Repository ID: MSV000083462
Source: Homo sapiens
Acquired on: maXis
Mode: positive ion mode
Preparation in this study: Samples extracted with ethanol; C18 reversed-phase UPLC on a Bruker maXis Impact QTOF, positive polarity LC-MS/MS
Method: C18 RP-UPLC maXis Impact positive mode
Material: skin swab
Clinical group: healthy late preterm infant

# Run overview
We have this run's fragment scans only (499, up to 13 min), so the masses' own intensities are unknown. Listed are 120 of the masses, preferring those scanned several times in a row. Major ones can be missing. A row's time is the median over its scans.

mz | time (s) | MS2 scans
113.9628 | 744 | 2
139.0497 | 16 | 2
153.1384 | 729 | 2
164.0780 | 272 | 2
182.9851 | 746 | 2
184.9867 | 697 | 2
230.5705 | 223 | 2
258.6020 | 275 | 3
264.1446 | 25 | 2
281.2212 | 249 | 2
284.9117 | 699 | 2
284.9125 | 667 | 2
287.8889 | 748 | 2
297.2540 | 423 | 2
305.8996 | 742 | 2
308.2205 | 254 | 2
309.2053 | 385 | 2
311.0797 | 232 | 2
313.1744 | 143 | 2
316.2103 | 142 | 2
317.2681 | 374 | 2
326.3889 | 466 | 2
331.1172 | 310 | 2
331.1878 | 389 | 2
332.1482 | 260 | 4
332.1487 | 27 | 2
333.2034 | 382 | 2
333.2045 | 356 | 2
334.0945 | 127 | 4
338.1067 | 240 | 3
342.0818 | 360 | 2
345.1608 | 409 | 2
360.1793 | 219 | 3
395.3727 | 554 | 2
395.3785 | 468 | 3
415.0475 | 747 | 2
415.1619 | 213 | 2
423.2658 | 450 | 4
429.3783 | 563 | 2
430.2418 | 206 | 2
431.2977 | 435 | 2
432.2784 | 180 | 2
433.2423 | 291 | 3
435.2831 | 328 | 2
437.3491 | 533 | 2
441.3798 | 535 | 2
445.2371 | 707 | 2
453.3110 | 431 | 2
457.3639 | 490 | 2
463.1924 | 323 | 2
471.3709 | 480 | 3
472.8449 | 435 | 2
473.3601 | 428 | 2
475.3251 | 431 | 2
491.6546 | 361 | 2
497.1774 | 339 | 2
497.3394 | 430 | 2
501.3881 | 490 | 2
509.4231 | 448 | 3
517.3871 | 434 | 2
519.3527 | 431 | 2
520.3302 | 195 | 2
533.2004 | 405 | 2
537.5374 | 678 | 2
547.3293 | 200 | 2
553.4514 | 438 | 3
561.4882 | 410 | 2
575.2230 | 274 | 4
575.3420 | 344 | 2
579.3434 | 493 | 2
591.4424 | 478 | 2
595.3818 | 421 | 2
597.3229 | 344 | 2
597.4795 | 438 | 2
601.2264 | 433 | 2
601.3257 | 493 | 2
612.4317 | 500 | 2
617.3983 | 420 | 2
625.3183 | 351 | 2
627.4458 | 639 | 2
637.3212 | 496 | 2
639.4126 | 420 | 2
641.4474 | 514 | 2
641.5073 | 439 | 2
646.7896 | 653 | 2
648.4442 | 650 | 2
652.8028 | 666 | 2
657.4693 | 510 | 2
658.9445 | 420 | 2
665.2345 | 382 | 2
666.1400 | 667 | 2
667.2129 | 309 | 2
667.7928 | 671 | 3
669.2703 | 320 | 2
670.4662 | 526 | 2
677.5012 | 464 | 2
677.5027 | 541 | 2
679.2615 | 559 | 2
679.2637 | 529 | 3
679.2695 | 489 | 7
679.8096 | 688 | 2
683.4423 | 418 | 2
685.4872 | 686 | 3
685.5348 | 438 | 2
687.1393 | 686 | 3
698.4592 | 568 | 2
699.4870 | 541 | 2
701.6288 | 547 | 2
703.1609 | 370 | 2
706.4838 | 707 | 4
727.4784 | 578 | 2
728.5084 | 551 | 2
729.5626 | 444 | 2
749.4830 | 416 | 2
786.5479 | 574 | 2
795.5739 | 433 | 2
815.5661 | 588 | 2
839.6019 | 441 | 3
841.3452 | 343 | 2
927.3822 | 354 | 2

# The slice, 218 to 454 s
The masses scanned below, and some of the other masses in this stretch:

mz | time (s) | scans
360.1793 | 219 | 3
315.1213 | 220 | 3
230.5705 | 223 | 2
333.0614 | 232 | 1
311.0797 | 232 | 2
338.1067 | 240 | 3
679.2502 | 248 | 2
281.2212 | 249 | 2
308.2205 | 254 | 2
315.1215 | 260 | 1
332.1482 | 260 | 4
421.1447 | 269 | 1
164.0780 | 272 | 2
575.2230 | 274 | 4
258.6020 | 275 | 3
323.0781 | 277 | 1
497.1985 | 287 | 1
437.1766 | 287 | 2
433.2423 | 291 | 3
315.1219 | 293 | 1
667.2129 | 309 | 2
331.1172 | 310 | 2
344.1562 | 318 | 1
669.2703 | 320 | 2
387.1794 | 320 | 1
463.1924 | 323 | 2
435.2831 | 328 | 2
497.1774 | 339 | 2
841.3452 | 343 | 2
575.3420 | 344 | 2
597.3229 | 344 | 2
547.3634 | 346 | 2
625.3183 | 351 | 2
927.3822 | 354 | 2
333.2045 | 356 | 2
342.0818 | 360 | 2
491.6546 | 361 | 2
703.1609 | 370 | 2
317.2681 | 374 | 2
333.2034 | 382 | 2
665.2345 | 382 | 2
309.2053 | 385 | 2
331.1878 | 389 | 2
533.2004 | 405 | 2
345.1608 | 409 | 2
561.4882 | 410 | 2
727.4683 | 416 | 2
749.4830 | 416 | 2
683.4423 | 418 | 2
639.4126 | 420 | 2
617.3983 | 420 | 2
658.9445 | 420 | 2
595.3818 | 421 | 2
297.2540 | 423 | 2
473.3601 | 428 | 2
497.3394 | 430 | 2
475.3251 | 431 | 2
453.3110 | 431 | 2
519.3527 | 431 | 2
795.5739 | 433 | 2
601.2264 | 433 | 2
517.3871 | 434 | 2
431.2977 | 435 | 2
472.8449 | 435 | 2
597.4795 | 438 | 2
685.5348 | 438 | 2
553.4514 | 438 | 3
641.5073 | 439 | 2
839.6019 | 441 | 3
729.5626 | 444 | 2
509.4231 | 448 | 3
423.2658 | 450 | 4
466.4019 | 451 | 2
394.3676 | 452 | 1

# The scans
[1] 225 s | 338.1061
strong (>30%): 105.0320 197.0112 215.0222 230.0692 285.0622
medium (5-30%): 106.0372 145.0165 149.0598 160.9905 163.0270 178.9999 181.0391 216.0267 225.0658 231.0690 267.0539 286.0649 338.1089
Best ion formula, uncertain: C18H18NaO5+. What was isolated is the M+1 isotope of that ion.

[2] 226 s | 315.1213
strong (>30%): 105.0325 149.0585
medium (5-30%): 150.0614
[M+H]+ of C18H18O5; best candidate, uncertain: Diethylene glycol dibenzoate, O=C(OCCOCCOC(=O)c1ccccc1)c1ccccc1. A better scan would help confirm this. (p = 0.68).
Candidates for C18H18O5 [M+H]+, with the chance of each: 0.68 Diethylene glycol dibenzoate, O=C(OCCOCCOC(=O)c1ccccc1)c1ccccc1; 0.32 none of these
Peak formulas, by exact mass: m/z 149.0585 C9H9O2+; m/z 105.0325 C7H5O+

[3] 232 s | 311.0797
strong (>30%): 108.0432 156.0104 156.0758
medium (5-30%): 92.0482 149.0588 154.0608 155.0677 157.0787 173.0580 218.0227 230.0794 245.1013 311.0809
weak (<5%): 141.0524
Likely Sulfadimethoxine, COc1cc(NS(=O)(=O)c2ccc(N)cc2)nc(OC)n1 (C12H14N4O4S, [M+H]+). (p = 0.79). Class: Benzene and substituted derivatives.
Candidates for C12H14N4O4S [M+H]+, with the chance of each: 0.79 Sulfadimethoxine, COc1cc(NS(=O)(=O)c2ccc(N)cc2)nc(OC)n1; 0.09 sulphamoprine, COc1cc(OC)nc(NS(=O)(=O)c2ccc(N)cc2)n1; 0.05 Sulfadoxine, COc1ncnc(NS(=O)(=O)c2ccc(N)cc2)c1OC; 0.07 none of these
Peak formulas, by exact mass: m/z 311.0809 C12H15N4O4S+ (precursor); m/z 245.1013 C12H13N4O2+; m/z 218.0227 C6H8N3O4S+ (*S(=O)(=O)Nc1cc(OC)nc(OC)n1); m/z 156.0758 C6H10N3O2+ (*Nc1cc(OC)nc(OC)n1); m/z 154.0608 C6H8N3O2+ (*Nc1cc(OC)nc(OC)n1); m/z 149.0588 C9H9O2+; m/z 92.0482 C6H6N+ (*c1ccc(N)cc1)

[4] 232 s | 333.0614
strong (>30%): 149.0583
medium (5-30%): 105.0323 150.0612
Elutes with scan 3, and together they fit one molecule, C12H14N4O4S, as [M+H]+ there and [M+Na]+ here. Likely Sulfadimethoxine, COc1cc(NS(=O)(=O)c2ccc(N)cc2)nc(OC)n1 (C12H14N4O4S, [M+Na]+). (p = 0.74) Class: Benzene and substituted derivatives. This ion alone may not settle the call.

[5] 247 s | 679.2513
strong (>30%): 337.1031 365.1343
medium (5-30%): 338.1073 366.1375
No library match. Formula candidates: C40H39O10+, score 0.17.

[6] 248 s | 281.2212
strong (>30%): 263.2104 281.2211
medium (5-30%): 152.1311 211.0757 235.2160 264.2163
Best ion formula, uncertain: C16H29N2O2+. (p = 0.50).
Peak formulas, by exact mass: m/z 281.2211 C16H29N2O2+ (precursor); m/z 263.2104 C16H27N2O+; m/z 235.2160 C15H27N2+

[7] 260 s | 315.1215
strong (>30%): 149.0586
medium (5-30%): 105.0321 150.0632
Likely Diethylene glycol dibenzoate, O=C(OCCOCCOC(=O)c1ccccc1)c1ccccc1 (C18H18O5, [M+H]+). A better scan would help confirm this. (p = 0.74).
Candidates for C18H18O5 [M+H]+, with the chance of each: 0.74 Diethylene glycol dibenzoate, O=C(OCCOCCOC(=O)c1ccccc1)c1ccccc1; 0.26 none of these
Peak formulas, by exact mass: m/z 149.0586 C9H9O2+ (*CCOC(=O)c1ccccc1); m/z 105.0321 C7H5O+ benzoyl

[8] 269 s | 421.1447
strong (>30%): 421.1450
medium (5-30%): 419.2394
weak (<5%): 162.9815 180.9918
Best ion formula, uncertain: C19H26NaO9+. A better scan would help confirm this.

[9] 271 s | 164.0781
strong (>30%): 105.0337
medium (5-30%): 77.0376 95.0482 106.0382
Composition C10H11O2+; not identified further. What was isolated is the M+1 isotope of that ion. (p = 0.96)

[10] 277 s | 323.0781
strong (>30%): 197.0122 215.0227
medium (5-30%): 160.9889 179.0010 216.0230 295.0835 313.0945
Reads as metal adduct ion. (p = 0.58)

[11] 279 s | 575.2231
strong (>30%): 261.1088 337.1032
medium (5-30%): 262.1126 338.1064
Best ion formula, uncertain: C31H36NaO9+. (p = 0.60).
Peak formulas, by exact mass: m/z 337.1032 C18H18NaO5+; m/z 261.1088 C13H18NaO4+

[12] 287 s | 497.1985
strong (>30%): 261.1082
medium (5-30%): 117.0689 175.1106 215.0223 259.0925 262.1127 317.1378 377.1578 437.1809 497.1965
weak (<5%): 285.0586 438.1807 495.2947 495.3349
Likely formula C22H34O11 ([M+Na]+, ion C22H34NaO11+). A better scan would help confirm this. (p = 0.91).
Peak formulas, by exact mass: m/z 497.1965 C22H34NaO11+ (precursor); m/z 317.1378 C16H22NaO5+; m/z 261.1082 C13H18NaO4+; m/z 259.0925 C13H16NaO4+

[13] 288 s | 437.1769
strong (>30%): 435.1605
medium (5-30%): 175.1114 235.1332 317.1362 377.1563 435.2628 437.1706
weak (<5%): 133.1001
Likely formula C20H30O9 ([M+Na]+, ion C20H30NaO9+).

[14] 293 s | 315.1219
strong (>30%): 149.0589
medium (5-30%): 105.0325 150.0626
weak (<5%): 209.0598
Likely formula C18H18O5 ([M+H]+, ion C18H19O5+). A better scan would help confirm this. (p = 0.85).
Peak formulas, by exact mass: m/z 209.0598 C14H9O2+; m/z 149.0589 C9H9O2+; m/z 105.0325 C7H5O+

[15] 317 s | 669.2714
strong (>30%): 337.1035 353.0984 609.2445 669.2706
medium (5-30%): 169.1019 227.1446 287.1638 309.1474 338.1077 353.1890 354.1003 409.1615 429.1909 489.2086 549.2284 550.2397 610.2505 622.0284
Best ion formula, uncertain: C30H46NaO15+. (p = 0.69).
Peak formulas, by exact mass: m/z 669.2706 C30H46NaO15+ (precursor); m/z 489.2086 C24H34NaO9+; m/z 429.1909 C22H30NaO7+; m/z 227.1446 C16H19O+; m/z 169.1019 C13H13+

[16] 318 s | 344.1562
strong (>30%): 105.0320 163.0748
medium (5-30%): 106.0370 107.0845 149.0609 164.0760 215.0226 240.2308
Tentatively Di(propylene glycol) dibenzoate, CC(COCC(C)OC(=O)c1ccccc1)OC(=O)c1ccccc1 or a related isomer (C20H22O5, [M+H]+). What was isolated is the M+1 isotope of that ion. (p = 0.57)

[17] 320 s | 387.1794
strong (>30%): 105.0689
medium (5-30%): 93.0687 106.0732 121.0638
[M+H]+ of C22H26O6; best candidate, uncertain: Cc1ccc(C2OC3COC(c4ccc(C)cc4)OC3C(C(O)CO)O2)cc1. (p = 0.51).
Candidates for C22H26O6 [M+H]+, with the chance of each: 0.51 Cc1ccc(C2OC3COC(c4ccc(C)cc4)OC3C(C(O)CO)O2)cc1; 0.05 Cc1ccc(C2OCC(C3OC(c4ccc(C)cc4)OC3C(O)CO)O2)cc1; 0.04 Cc1ccc(C2OCC(C(O)C(O)C3COC(c4ccc(C)cc4)O3)O2)cc1; 0.40 none of these
Peak formulas, by exact mass: m/z 121.0638 C8H9O+; m/z 105.0689 C8H9+; m/z 93.0687 C7H9+

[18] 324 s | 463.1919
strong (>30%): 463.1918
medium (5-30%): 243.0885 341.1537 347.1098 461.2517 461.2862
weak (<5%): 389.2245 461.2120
Best ion formula, uncertain: C22H32NaO9+. A better scan would help confirm this.

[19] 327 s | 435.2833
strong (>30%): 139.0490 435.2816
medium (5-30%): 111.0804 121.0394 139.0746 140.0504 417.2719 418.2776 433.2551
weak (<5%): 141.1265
Likely formula C24H38N2O5 ([M+H]+, ion C24H39N2O5+). (p = 0.71).
Peak formulas, by exact mass: m/z 435.2816 C24H39N2O5+ (precursor); m/z 417.2719 C24H37N2O4+; m/z 141.1265 C9H17O+; m/z 139.0746 C8H11O2+; m/z 139.0490 C6H7N2O2+; m/z 121.0394 C6H5N2O+; m/z 111.0804 C7H11O+

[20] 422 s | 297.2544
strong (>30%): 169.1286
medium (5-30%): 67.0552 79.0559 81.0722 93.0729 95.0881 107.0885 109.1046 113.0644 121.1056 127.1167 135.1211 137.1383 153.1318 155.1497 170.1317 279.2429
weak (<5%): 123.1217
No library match. Formula: undetermined. Low-mass fragments fit 79.0559 C6H7+, 67.0552 C5H7+.

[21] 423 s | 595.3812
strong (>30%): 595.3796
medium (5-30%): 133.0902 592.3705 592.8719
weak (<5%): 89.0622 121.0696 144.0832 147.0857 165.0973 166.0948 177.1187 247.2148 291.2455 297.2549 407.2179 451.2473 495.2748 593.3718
Best ion formula, uncertain: C31H56NaO9+. A better scan would help confirm this.

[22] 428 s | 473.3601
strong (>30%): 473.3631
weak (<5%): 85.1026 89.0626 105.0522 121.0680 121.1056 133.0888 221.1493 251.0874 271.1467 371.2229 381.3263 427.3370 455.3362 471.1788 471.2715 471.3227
Best ion formula, uncertain: C30H49O4+. A better scan would help confirm this.

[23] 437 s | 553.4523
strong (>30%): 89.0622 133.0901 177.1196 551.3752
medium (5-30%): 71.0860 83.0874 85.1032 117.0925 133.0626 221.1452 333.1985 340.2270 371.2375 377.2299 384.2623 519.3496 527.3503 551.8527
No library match. Formula: undetermined. Low-mass fragments fit 85.1032 C6H13+, 83.0874 C6H11+, 71.0860 C5H11+.

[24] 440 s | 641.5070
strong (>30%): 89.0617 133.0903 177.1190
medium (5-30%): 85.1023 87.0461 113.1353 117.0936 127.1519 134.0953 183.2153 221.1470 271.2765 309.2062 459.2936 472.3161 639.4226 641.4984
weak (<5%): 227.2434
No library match. Formula: undetermined. Low-mass fragments fit 89.0617 C4H9O2+, 87.0461 C4H7O2+, 85.1023 C6H13+. Possible markers: 89.0617 (polyethylene glycol unit).

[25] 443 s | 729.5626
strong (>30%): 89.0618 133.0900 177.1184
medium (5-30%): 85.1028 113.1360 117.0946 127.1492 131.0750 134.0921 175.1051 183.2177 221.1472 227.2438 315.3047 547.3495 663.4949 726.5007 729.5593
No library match. Formula: undetermined. Low-mass fragments fit 127.1492 C9H19+, 85.1028 C6H13+.

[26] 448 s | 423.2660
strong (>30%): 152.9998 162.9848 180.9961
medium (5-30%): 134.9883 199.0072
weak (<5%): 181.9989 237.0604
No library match. Formula candidates: C23H39N2O3S+, score 0.11.

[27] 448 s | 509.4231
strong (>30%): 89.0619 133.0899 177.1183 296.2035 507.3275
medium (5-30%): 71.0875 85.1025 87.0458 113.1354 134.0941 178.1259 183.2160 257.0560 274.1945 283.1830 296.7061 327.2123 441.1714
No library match. Formula: undetermined. Low-mass fragments fit 87.0458 C4H7O2+, 85.1025 C6H13+, 71.0875 C5H11+.

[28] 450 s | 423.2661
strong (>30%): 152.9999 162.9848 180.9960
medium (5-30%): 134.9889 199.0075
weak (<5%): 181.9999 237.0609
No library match. Formula candidates: C23H39N2O3S+, score 0.11.

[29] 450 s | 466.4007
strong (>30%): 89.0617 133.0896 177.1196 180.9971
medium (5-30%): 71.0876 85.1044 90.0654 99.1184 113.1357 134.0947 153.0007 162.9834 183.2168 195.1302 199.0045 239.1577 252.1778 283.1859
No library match. Formula: undetermined. Low-mass fragments fit 99.1184 C7H15+, 89.0617 C4H9O2+, 71.0876 C5H11+. Possible markers: 89.0617 (polyethylene glycol unit).

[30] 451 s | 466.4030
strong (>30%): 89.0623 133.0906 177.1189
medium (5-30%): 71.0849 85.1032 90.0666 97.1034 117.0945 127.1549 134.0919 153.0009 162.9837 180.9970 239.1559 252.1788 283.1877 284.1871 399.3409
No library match. Formula: undetermined. Low-mass fragments fit 85.1032 C6H13+, 71.0849 C5H11+.

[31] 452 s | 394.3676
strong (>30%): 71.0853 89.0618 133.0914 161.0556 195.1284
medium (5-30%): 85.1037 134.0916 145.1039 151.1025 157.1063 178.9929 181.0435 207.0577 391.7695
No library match. Formula: undetermined. Low-mass fragments fit 89.0618 C4H9O2+, 71.0853 C5H11+. Possible markers: 89.0618 (polyethylene glycol unit).

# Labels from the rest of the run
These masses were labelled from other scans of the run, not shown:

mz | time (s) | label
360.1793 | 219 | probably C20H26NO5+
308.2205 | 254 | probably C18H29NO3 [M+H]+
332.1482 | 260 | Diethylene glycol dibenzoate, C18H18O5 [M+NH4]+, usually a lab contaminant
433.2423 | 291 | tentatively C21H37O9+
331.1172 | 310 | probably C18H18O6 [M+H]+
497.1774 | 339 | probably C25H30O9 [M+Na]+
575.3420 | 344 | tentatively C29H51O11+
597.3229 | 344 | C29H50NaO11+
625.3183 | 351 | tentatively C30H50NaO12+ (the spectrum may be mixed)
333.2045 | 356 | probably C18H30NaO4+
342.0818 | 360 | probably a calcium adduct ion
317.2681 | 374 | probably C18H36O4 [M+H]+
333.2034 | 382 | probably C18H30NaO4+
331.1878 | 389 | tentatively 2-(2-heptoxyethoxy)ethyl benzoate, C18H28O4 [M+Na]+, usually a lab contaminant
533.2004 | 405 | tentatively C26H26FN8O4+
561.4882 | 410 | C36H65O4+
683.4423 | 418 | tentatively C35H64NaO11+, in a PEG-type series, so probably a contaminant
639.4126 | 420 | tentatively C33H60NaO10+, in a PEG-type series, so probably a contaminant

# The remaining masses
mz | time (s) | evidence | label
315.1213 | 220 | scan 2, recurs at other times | tentatively Diethylene glycol dibenzoate, C18H18O5 [M+H]+, usually a lab contaminant (perhaps background, or a peak's tail)
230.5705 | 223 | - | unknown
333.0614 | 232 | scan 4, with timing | probably [M+Na]+ of the molecule that gives 311.0797 (likely Sulfadimethoxine), often an added standard
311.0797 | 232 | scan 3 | likely Sulfadimethoxine, C12H14N4O4S [M+H]+, often an added standard
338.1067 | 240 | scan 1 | perhaps an isotope peak of C18H18NaO5+
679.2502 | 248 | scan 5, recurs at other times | unknown (perhaps background, or a peak's tail)
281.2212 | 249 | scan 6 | tentatively C16H29N2O2+
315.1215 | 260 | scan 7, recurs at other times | likely Diethylene glycol dibenzoate, C18H18O5 [M+H]+, usually a lab contaminant (perhaps background, or a peak's tail)
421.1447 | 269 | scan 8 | tentatively C19H26NaO9+
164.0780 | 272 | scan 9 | perhaps an isotope peak of C10H11O2+
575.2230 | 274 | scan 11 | tentatively C31H36NaO9+
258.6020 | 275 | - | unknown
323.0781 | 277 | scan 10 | probably a metal adduct ion
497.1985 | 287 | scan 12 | probably C22H34O11 [M+Na]+
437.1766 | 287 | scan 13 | probably C20H30O9 [M+Na]+
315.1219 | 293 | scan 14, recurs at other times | probably C18H18O5 [M+H]+ (perhaps background, or a peak's tail)
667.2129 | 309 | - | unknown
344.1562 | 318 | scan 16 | perhaps an isotope peak of C20H23O5+
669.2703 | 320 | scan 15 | tentatively C30H46NaO15+
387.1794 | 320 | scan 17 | tentatively Cc1ccc(C2OC3COC(c4ccc(C)cc4)OC3C(C(O)CO)O2)cc1, C22H26O6 [M+H]+
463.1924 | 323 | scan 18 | tentatively C22H32NaO9+
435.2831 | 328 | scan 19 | probably C24H38N2O5 [M+H]+
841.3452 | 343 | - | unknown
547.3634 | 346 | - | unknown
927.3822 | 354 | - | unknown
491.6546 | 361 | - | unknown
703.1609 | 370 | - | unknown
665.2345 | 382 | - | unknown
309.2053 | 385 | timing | probably [M+H]+ of the molecule that gives 331.1878 (tentatively 2-(2-heptoxyethoxy)ethyl benzoate), usually a lab contaminant
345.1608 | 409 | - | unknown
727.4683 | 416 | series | likely a PEG-type polymer or detergent, one of a series with steps of C2H4O
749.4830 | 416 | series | likely a PEG-type polymer or detergent, one of a series with steps of C2H4O
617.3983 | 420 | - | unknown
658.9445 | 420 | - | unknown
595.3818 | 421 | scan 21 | tentatively C31H56NaO9+, in a PEG-type series, so probably a contaminant
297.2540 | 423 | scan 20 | unknown
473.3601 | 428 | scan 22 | tentatively C30H49O4+
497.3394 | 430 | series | likely a PEG-type polymer or detergent, one of a series with steps of C2H4O
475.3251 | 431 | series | likely a PEG-type polymer or detergent, one of a series with steps of C2H4O
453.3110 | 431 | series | likely a PEG-type polymer or detergent, one of a series with steps of C2H4O
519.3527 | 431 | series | likely a PEG-type polymer or detergent, one of a series with steps of C2H4O
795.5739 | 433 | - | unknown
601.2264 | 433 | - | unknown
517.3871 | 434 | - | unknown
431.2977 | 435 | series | likely a PEG-type polymer or detergent, one of a series with steps of C2H4O
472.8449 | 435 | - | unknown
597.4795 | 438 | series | likely a PEG-type polymer or detergent, one of a series with steps of C2H4O
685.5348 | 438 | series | likely a PEG-type polymer or detergent, one of a series with steps of C2H4O
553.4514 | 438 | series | likely a PEG-type polymer or detergent, one of a series with steps of C2H4O
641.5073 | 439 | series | likely a PEG-type polymer or detergent, one of a series with steps of C2H4O
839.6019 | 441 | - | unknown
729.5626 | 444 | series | likely a PEG-type polymer or detergent, one of a series with steps of C2H4O
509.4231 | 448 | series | likely a PEG-type polymer or detergent, one of a series with steps of C2H4O
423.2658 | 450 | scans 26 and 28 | unknown
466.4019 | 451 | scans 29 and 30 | unknown
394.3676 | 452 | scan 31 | unknown

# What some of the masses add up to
- At 232 s, 2 masses probably come from one molecule, likely Sulfadimethoxine (C12H14N4O4S), often an added standard: 311.0797 [M+H]+ and 333.0614 [M+Na]+.
- At 389 s, 2 masses probably come from one molecule, tentatively 2-(2-heptoxyethoxy)ethyl benzoate (C18H28O4), usually a lab contaminant: 331.1878 [M+Na]+ and 309.2053 [M+H]+.